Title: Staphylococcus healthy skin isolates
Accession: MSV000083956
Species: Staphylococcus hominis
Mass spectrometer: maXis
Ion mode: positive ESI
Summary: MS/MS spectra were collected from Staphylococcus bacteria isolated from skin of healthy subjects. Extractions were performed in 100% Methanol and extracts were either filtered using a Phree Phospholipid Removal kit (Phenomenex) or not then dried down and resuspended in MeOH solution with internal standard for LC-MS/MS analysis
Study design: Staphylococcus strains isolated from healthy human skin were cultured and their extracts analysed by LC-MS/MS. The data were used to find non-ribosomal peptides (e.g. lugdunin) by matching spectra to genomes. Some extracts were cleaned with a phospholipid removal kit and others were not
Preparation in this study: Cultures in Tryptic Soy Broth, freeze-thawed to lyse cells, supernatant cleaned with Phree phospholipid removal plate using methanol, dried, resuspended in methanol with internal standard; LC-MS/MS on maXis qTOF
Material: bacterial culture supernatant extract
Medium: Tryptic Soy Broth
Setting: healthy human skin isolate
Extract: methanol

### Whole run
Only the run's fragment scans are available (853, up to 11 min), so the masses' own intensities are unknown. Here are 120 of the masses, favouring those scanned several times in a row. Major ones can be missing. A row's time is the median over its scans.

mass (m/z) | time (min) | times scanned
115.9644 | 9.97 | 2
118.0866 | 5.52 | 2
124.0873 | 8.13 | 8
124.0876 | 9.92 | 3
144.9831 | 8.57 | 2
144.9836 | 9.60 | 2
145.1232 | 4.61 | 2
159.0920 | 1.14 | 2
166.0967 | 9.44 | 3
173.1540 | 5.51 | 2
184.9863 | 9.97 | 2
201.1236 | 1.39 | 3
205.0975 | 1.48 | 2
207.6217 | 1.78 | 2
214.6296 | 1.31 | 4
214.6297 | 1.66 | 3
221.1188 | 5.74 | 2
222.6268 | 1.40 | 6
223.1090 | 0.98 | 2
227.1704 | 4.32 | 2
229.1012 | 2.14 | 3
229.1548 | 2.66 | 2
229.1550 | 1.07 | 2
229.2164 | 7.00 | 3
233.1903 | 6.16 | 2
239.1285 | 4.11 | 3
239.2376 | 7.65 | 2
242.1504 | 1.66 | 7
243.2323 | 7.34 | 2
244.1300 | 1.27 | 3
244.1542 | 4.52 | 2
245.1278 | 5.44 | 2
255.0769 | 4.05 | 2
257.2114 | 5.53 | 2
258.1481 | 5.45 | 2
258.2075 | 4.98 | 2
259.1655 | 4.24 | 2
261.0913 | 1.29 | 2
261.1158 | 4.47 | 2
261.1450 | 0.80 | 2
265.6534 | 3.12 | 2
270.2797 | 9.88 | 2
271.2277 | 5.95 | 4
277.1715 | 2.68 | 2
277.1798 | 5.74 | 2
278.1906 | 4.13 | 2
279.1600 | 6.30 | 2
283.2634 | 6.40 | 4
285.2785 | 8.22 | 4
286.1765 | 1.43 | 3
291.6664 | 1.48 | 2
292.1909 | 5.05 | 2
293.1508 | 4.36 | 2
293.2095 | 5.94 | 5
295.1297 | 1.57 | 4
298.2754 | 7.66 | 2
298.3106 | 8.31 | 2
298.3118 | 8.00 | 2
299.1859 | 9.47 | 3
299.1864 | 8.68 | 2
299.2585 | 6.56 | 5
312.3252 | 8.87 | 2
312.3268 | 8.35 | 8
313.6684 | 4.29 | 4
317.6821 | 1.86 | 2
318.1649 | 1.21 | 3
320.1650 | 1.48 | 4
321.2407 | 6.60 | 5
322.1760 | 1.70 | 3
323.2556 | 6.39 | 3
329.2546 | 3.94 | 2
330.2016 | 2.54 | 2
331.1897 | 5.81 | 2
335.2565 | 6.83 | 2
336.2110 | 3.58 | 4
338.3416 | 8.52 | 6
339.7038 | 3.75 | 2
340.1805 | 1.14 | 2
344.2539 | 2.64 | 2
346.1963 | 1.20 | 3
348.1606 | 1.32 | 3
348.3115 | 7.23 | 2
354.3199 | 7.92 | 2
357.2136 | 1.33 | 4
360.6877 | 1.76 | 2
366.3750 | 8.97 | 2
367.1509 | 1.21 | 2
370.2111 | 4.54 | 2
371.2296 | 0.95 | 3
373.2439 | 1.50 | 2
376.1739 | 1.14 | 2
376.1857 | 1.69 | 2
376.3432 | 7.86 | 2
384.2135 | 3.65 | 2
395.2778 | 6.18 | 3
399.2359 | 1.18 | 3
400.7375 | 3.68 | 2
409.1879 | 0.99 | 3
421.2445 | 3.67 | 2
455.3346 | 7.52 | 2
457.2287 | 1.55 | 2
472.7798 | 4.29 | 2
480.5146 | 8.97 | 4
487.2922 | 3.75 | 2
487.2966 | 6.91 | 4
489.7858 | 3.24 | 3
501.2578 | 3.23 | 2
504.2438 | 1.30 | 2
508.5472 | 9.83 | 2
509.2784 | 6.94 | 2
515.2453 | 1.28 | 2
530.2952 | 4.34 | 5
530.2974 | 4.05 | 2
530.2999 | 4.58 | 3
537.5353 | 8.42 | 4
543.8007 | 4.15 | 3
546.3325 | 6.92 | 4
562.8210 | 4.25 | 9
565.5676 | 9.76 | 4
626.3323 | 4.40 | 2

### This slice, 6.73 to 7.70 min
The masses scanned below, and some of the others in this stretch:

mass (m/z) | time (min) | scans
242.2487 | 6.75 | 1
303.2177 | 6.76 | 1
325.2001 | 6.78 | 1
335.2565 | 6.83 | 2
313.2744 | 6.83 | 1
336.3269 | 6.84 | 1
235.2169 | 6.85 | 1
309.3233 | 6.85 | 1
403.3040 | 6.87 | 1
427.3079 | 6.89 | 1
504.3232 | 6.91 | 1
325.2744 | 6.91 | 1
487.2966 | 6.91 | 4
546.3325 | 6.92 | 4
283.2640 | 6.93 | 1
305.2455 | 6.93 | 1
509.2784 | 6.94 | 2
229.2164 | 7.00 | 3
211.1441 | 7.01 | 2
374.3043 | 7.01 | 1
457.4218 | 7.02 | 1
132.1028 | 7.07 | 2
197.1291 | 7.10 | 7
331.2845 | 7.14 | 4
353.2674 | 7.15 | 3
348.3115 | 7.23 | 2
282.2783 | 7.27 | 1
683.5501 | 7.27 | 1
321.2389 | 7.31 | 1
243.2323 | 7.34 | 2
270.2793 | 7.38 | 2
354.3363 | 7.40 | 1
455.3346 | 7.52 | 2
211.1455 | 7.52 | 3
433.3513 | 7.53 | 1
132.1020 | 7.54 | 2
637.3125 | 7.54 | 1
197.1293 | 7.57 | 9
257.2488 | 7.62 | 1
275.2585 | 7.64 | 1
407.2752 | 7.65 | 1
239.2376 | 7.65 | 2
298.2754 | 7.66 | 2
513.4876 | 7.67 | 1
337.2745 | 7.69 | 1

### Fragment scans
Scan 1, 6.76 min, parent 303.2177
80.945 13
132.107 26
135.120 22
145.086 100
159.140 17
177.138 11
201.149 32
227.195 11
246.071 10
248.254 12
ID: Tentatively dibutyl 2-butoxybutanedioate, CCCCOC(=O)CC(OCCCC)C(=O)OCCCC (C16H30O5, [M+H]+). This scan alone may not settle the call. Confidence 0.63.
Possible structures for C16H30O5 [M+H]+ (probability): dibutyl 2-butoxybutanedioate, CCCCOC(=O)CC(OCCCC)C(=O)OCCCC, p=0.63 | something else, p=0.37
Peak formulas, by exact mass: 145.086 C7H13O3+ | 201.149 C11H21O3+

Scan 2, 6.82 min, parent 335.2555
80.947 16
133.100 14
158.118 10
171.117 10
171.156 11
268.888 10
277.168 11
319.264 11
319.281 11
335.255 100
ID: Tentative composition C19H36NaO3+. This ion alone may not settle the call.

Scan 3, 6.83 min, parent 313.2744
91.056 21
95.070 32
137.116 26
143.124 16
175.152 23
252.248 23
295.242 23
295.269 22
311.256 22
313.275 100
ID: Tentative composition C19H37O3+. This scan alone may not settle the call.

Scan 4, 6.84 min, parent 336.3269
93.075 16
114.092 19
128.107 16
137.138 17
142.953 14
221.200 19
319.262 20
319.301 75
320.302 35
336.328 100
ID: Tentative composition C22H42NO+. This scan alone may not settle the call.

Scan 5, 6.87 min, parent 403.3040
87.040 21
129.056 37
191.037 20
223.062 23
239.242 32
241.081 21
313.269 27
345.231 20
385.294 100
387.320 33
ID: Tentative composition C22H43O6+. Much of the strong signal is not assigned to this ion.

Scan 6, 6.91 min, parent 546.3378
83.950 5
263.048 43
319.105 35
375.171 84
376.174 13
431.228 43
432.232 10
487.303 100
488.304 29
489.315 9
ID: Formula candidates: C31H48NO7+ 0.12.

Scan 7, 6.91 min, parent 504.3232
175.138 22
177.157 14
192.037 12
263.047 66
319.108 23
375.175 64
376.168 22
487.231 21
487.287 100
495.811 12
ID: Tentative composition C29H47NO4P+. This ion alone may not settle the call. Confidence 0.89.
Peak formulas, by exact mass: 319.108 C17H20O4P+ | 375.175 C21H28O4P+ | 376.168 C20H27NO4P+

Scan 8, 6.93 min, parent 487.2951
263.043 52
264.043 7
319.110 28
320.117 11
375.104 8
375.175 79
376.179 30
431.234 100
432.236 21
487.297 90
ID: Tentatively CC(C)(C)c1cc2c(c(C(C)(C)C)c1)OP(=O)(O)Oc1c(cc(C(C)(C)C)cc1C(C)(C)C)C2 (C29H43O4P, [M+H]+). Confidence 0.55. Likely class: Organic phosphoric acids and derivatives.
Possible structures for C29H43O4P [M+H]+ (probability): CC(C)(C)c1cc2c(c(C(C)(C)C)c1)OP(=O)(O)Oc1c(cc(C(C)(C)C)cc1C(C)(C)C)C2, p=0.55 | COP1(=O)Oc2c(cc(C(C)(C)C)cc2C(C)(C)C)-c2cc(C(C)(C)C)cc(C(C)(C)C)c2O1, p=0.03 | CC(C)(C)c1cc(C(C)(C)C)c2cc1Cc1cc(c(C(C)(C)C)cc1C(C)(C)C)OP(=O)(O)O2, p=0.03 | something else, p=0.39
Peak formulas, by exact mass: 263.043 C13H12O4P+ | 319.110 C17H20O4P+ | 375.175 C21H28O4P+ | 431.234 C25H36O4P+ | 487.297 C29H44O4P+ (precursor)

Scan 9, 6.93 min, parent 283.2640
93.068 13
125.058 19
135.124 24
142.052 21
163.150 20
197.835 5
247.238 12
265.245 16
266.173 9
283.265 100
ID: Tentative composition C18H35O2+. This scan alone may not settle the call.

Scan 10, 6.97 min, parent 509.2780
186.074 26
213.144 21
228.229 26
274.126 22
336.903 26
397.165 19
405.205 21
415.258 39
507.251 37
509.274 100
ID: Appears at about the same time as scan 8, and the two masses fit one molecule, C29H43O4P, as [M+H]+ there and [M+Na]+ here. The ion is then C29H43NaO4P+.

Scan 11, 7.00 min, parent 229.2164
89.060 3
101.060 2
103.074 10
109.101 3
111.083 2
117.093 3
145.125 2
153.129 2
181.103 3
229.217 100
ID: Tentative composition C14H29O2+.

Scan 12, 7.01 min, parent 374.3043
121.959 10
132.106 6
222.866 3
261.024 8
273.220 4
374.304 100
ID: Tentative composition C22H41NNaO2+. This ion alone may not settle the call.

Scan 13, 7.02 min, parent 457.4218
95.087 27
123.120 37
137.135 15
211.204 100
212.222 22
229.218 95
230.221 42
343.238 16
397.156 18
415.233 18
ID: Tentative composition C28H57O4+. This scan alone may not settle the call.

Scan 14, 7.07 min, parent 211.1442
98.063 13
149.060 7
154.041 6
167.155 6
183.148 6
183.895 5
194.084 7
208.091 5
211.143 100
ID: Ion formula C11H19N2O2+; adduct and structure open. This scan alone may not settle the call.

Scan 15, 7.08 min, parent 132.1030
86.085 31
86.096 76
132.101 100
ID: Ion C6H14NO2+, likely [M+H]+ of C6H13NO2; structure open. This scan alone may not settle the call. Confidence 0.78.
Possible structures for C6H13NO2 [M+H]+ (probability): Isoleucine, CCC(C)C(N)C(=O)O, p=0.24 | Leucine, CC(C)CC(N)C(=O)O, p=0.04 | something else, p=0.72
Peak formulas, by exact mass: 86.096 C5H12N+ | 132.101 C6H14NO2+ (precursor)

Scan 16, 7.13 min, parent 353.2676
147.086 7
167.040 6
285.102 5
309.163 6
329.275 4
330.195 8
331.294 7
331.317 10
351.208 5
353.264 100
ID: Ion formula C19H38NaO4+; adduct and structure open. This ion alone may not settle the call.

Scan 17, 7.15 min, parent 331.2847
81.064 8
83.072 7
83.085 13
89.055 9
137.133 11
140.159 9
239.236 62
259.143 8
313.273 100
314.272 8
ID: [M+H]+ of C19H38O4. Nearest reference: MG 16:0; the fit is partial. Compound class: monoacylglycerol.
Peak formulas, by exact mass: 83.085 C6H11+ | 137.133 C10H17+ | 239.236 C16H31O+ | 313.273 C19H37O3+

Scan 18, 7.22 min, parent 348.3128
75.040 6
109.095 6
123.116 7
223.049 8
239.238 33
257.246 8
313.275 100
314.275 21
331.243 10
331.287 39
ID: A weak lead: MG 16:0, C19H38O4, [M+NH4]+. This scan alone may not settle the call. Confidence 0.60.
Peak formulas, by exact mass: 123.116 C9H15+ | 239.238 C16H31O+ | 257.246 C16H33O2+ | 313.275 C19H37O3+ | 331.287 C19H39O4+

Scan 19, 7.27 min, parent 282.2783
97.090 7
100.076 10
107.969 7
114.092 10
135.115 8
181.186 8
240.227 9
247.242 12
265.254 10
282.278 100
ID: Ion C18H36NO+, likely [M+H]+ of C18H35NO; structure open.

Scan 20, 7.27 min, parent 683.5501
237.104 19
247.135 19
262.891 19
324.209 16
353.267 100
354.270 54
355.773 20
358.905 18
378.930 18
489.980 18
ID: Tentative composition C38H76NaO8+. This scan alone may not settle the call.

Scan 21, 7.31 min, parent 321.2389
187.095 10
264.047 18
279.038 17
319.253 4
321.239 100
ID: Ion formula C18H34NaO3+; adduct and structure open. This ion alone may not settle the call.

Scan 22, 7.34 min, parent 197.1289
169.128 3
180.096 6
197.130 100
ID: Tentative composition C10H17N2O2+. This scan alone may not settle the call.

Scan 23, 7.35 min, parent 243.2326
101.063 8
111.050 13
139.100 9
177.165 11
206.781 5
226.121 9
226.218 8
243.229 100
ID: Tentative composition C15H31O2+. This scan alone may not settle the call.

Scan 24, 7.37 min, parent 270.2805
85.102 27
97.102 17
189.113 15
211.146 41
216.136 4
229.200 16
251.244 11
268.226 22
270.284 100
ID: Low-mass fragments fit 97.102 C7H13+, 85.102 C6H13+.

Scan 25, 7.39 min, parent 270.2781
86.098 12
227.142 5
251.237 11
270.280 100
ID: Tentative composition C17H36NO+.

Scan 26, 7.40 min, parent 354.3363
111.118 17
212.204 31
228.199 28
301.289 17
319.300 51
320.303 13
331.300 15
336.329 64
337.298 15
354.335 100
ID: Tentative composition C22H44NO2+. Confidence 0.59.
Peak formulas, by exact mass: 111.118 C8H15+ | 301.289 C22H37+ | 319.300 C22H39O+ | 336.329 C22H42NO+ | 354.335 C22H44NO2+ (precursor)

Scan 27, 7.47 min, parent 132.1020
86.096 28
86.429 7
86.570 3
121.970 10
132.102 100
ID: Ion C6H14NO2+, likely [M+H]+ of C6H13NO2; structure open. Confidence 0.82. Likely class: Carboxylic acids and derivatives. This scan alone may not settle the call.
Possible structures for C6H13NO2 [M+H]+ (probability): Isoleucine, CCC(C)C(N)C(=O)O, p=0.27 | Leucine, CC(C)CC(N)C(=O)O, p=0.04 | something else, p=0.69
Peak formulas, by exact mass: 86.096 C5H12N+ | 132.102 C6H14NO2+ (precursor)

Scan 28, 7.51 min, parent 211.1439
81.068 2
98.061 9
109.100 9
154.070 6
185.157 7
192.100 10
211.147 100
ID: Formula candidates: C11H19N2O2+ 0.13.

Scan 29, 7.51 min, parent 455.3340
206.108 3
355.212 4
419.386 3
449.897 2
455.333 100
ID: Tentative composition C24H48NaO6+. This ion alone may not settle the call.

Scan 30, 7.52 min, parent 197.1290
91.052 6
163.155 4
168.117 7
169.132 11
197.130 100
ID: Tentative composition C10H17N2O2+. This scan alone may not settle the call. Confidence 0.68.
Peak formulas, by exact mass: 91.052 C7H7+ | 169.132 C9H17N2O+ | 197.130 C10H17N2O2+ (precursor)

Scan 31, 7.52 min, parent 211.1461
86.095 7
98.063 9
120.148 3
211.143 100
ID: Ion formula C11H19N2O2+; adduct and structure open. This scan alone may not settle the call.

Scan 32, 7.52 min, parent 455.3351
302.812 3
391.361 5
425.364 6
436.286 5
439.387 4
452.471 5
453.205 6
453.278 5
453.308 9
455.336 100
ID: Tentative composition C24H48NaO6+. This ion alone may not settle the call.

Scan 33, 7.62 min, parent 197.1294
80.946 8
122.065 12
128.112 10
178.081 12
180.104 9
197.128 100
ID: Tentative composition C10H17N2O2+. This scan alone may not settle the call.

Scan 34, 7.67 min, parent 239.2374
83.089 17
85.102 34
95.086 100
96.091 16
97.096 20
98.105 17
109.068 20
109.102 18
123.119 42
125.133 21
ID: Tentative composition C16H31O+. Confidence 0.68.
Possible structures for C16H30O [M+H]+ (probability): Hexadec-10-en-2-one, CCCCCC=CCCCCCCCC(C)=O, p=0.24 | Hexadec-8-en-2-one, CCCCCCCC=CCCCCCC(C)=O, p=0.14 | 14-Methylpentadec-10-en-2-one, CC(=O)CCCCCCCC=CCCC(C)C, p=0.05 | something else, p=0.57
Peak formulas, by exact mass: 85.102 C6H13+ | 95.086 C7H11+ | 109.102 C8H13+ | 125.133 C9H17+

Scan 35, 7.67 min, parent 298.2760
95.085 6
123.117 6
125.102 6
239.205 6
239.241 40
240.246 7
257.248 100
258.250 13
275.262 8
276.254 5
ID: Tentative composition C18H36NO2+. This scan alone may not settle the call. Confidence 0.85.
Peak formulas, by exact mass: 95.085 C7H11+ | 123.117 C9H15+ | 257.248 C16H33O2+

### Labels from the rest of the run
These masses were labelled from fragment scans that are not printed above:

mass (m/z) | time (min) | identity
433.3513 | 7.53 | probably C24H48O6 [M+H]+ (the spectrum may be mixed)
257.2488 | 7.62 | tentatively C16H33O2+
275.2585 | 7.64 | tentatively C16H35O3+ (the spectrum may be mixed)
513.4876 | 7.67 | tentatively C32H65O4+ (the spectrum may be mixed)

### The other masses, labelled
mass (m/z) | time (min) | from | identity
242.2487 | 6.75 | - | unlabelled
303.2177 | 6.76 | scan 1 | tentatively dibutyl 2-butoxybutanedioate, C16H30O5 [M+H]+, usually a lab contaminant
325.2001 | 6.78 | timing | probably [M+Na]+ of the molecule that gives 303.2177 (tentatively dibutyl 2-butoxybutanedioate), usually a lab contaminant
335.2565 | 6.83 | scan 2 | tentatively C19H36NaO3+
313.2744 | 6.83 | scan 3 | tentatively C19H37O3+
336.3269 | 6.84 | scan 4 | tentatively C22H42NO+
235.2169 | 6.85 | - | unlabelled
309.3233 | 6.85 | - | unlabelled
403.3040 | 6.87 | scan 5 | tentatively C22H43O6+ (the spectrum may be mixed)
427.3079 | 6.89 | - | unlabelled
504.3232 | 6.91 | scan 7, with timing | probably [M+NH4]+ of the molecule that gives 487.2966 (C29H43O4P), usually a lab contaminant
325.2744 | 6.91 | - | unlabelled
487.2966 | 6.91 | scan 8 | tentatively CC(C)(C)c1cc2c(c(C(C)(C)C)c1)OP(=O)(O)Oc1c(cc(C(C)(C)C)cc1C(C)(C)C)C2, C29H43O4P [M+H]+, usually a lab contaminant
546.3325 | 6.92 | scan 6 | unlabelled
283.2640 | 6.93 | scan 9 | tentatively C18H35O2+
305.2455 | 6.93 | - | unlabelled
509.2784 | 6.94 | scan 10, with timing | probably [M+Na]+ of the molecule that gives 487.2966 (C29H43O4P), usually a lab contaminant
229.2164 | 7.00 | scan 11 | tentatively C14H29O2+
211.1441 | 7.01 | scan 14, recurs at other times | probably C11H19N2O2+ (perhaps background, or a peak's tail)
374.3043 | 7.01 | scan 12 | tentatively C22H41NNaO2+
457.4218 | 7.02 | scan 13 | tentatively C28H57O4+
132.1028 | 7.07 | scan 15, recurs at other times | probably C6H13NO2 [M+H]+ (perhaps background, or a peak's tail)
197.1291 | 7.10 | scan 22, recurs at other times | tentatively C10H17N2O2+ (perhaps background, or a peak's tail)
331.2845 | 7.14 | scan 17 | tentatively MG 16:0 or an isomer, C19H38O4 [M+H]+
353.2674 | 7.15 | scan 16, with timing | probably [M+Na]+ of the molecule that gives 331.2845 (tentatively MG 16:0 or an isomer)
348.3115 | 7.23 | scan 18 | tentatively MG 16:0, C19H38O4 [M+NH4]+
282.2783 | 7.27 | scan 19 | probably C18H35NO [M+H]+
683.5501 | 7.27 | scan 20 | tentatively C38H76NaO8+
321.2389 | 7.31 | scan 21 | probably C18H34NaO3+
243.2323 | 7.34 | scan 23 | tentatively C15H31O2+
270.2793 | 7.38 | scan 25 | tentatively C17H36NO+
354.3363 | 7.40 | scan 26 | tentatively C22H44NO2+
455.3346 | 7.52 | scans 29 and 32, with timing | probably [M+Na]+ of the molecule that gives 433.3513 (C24H48O6)
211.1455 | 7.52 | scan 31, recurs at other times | probably C11H19N2O2+ (perhaps background, or a peak's tail)
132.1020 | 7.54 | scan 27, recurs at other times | probably C6H13NO2 [M+H]+ (perhaps background, or a peak's tail)
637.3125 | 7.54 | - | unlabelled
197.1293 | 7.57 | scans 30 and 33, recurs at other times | tentatively C10H17N2O2+ (perhaps background, or a peak's tail)
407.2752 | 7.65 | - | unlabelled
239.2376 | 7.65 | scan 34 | tentatively C16H31O+
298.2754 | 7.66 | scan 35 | tentatively C18H36NO2+
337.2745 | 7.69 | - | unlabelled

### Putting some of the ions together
- At 6.76 min, 2 masses probably come from one molecule, tentatively dibutyl 2-butoxybutanedioate (C16H30O5), usually a lab contaminant: 303.2177 [M+H]+ and 325.2001 [M+Na]+.
- At 6.91 min, 3 masses probably come from one molecule, tentatively CC(C)(C)c1cc2c(c(C(C)(C)C)c1)OP(=O)(O)Oc1c(cc(C(C)(C)C)cc1C(C)(C)C)C2 (C29H43O4P), usually a lab contaminant: 487.2966 [M+H]+, 509.2784 [M+Na]+ and 504.3232 [M+NH4]+.
- At 7.14 min, 2 masses probably come from one molecule, tentatively MG 16:0 or an isomer (C19H38O4): 331.2845 [M+H]+ and 353.2674 [M+Na]+.
- At 7.53 min, 2 masses probably come from one molecule, C24H48O6: 433.3513 [M+H]+ and 455.3346 [M+Na]+.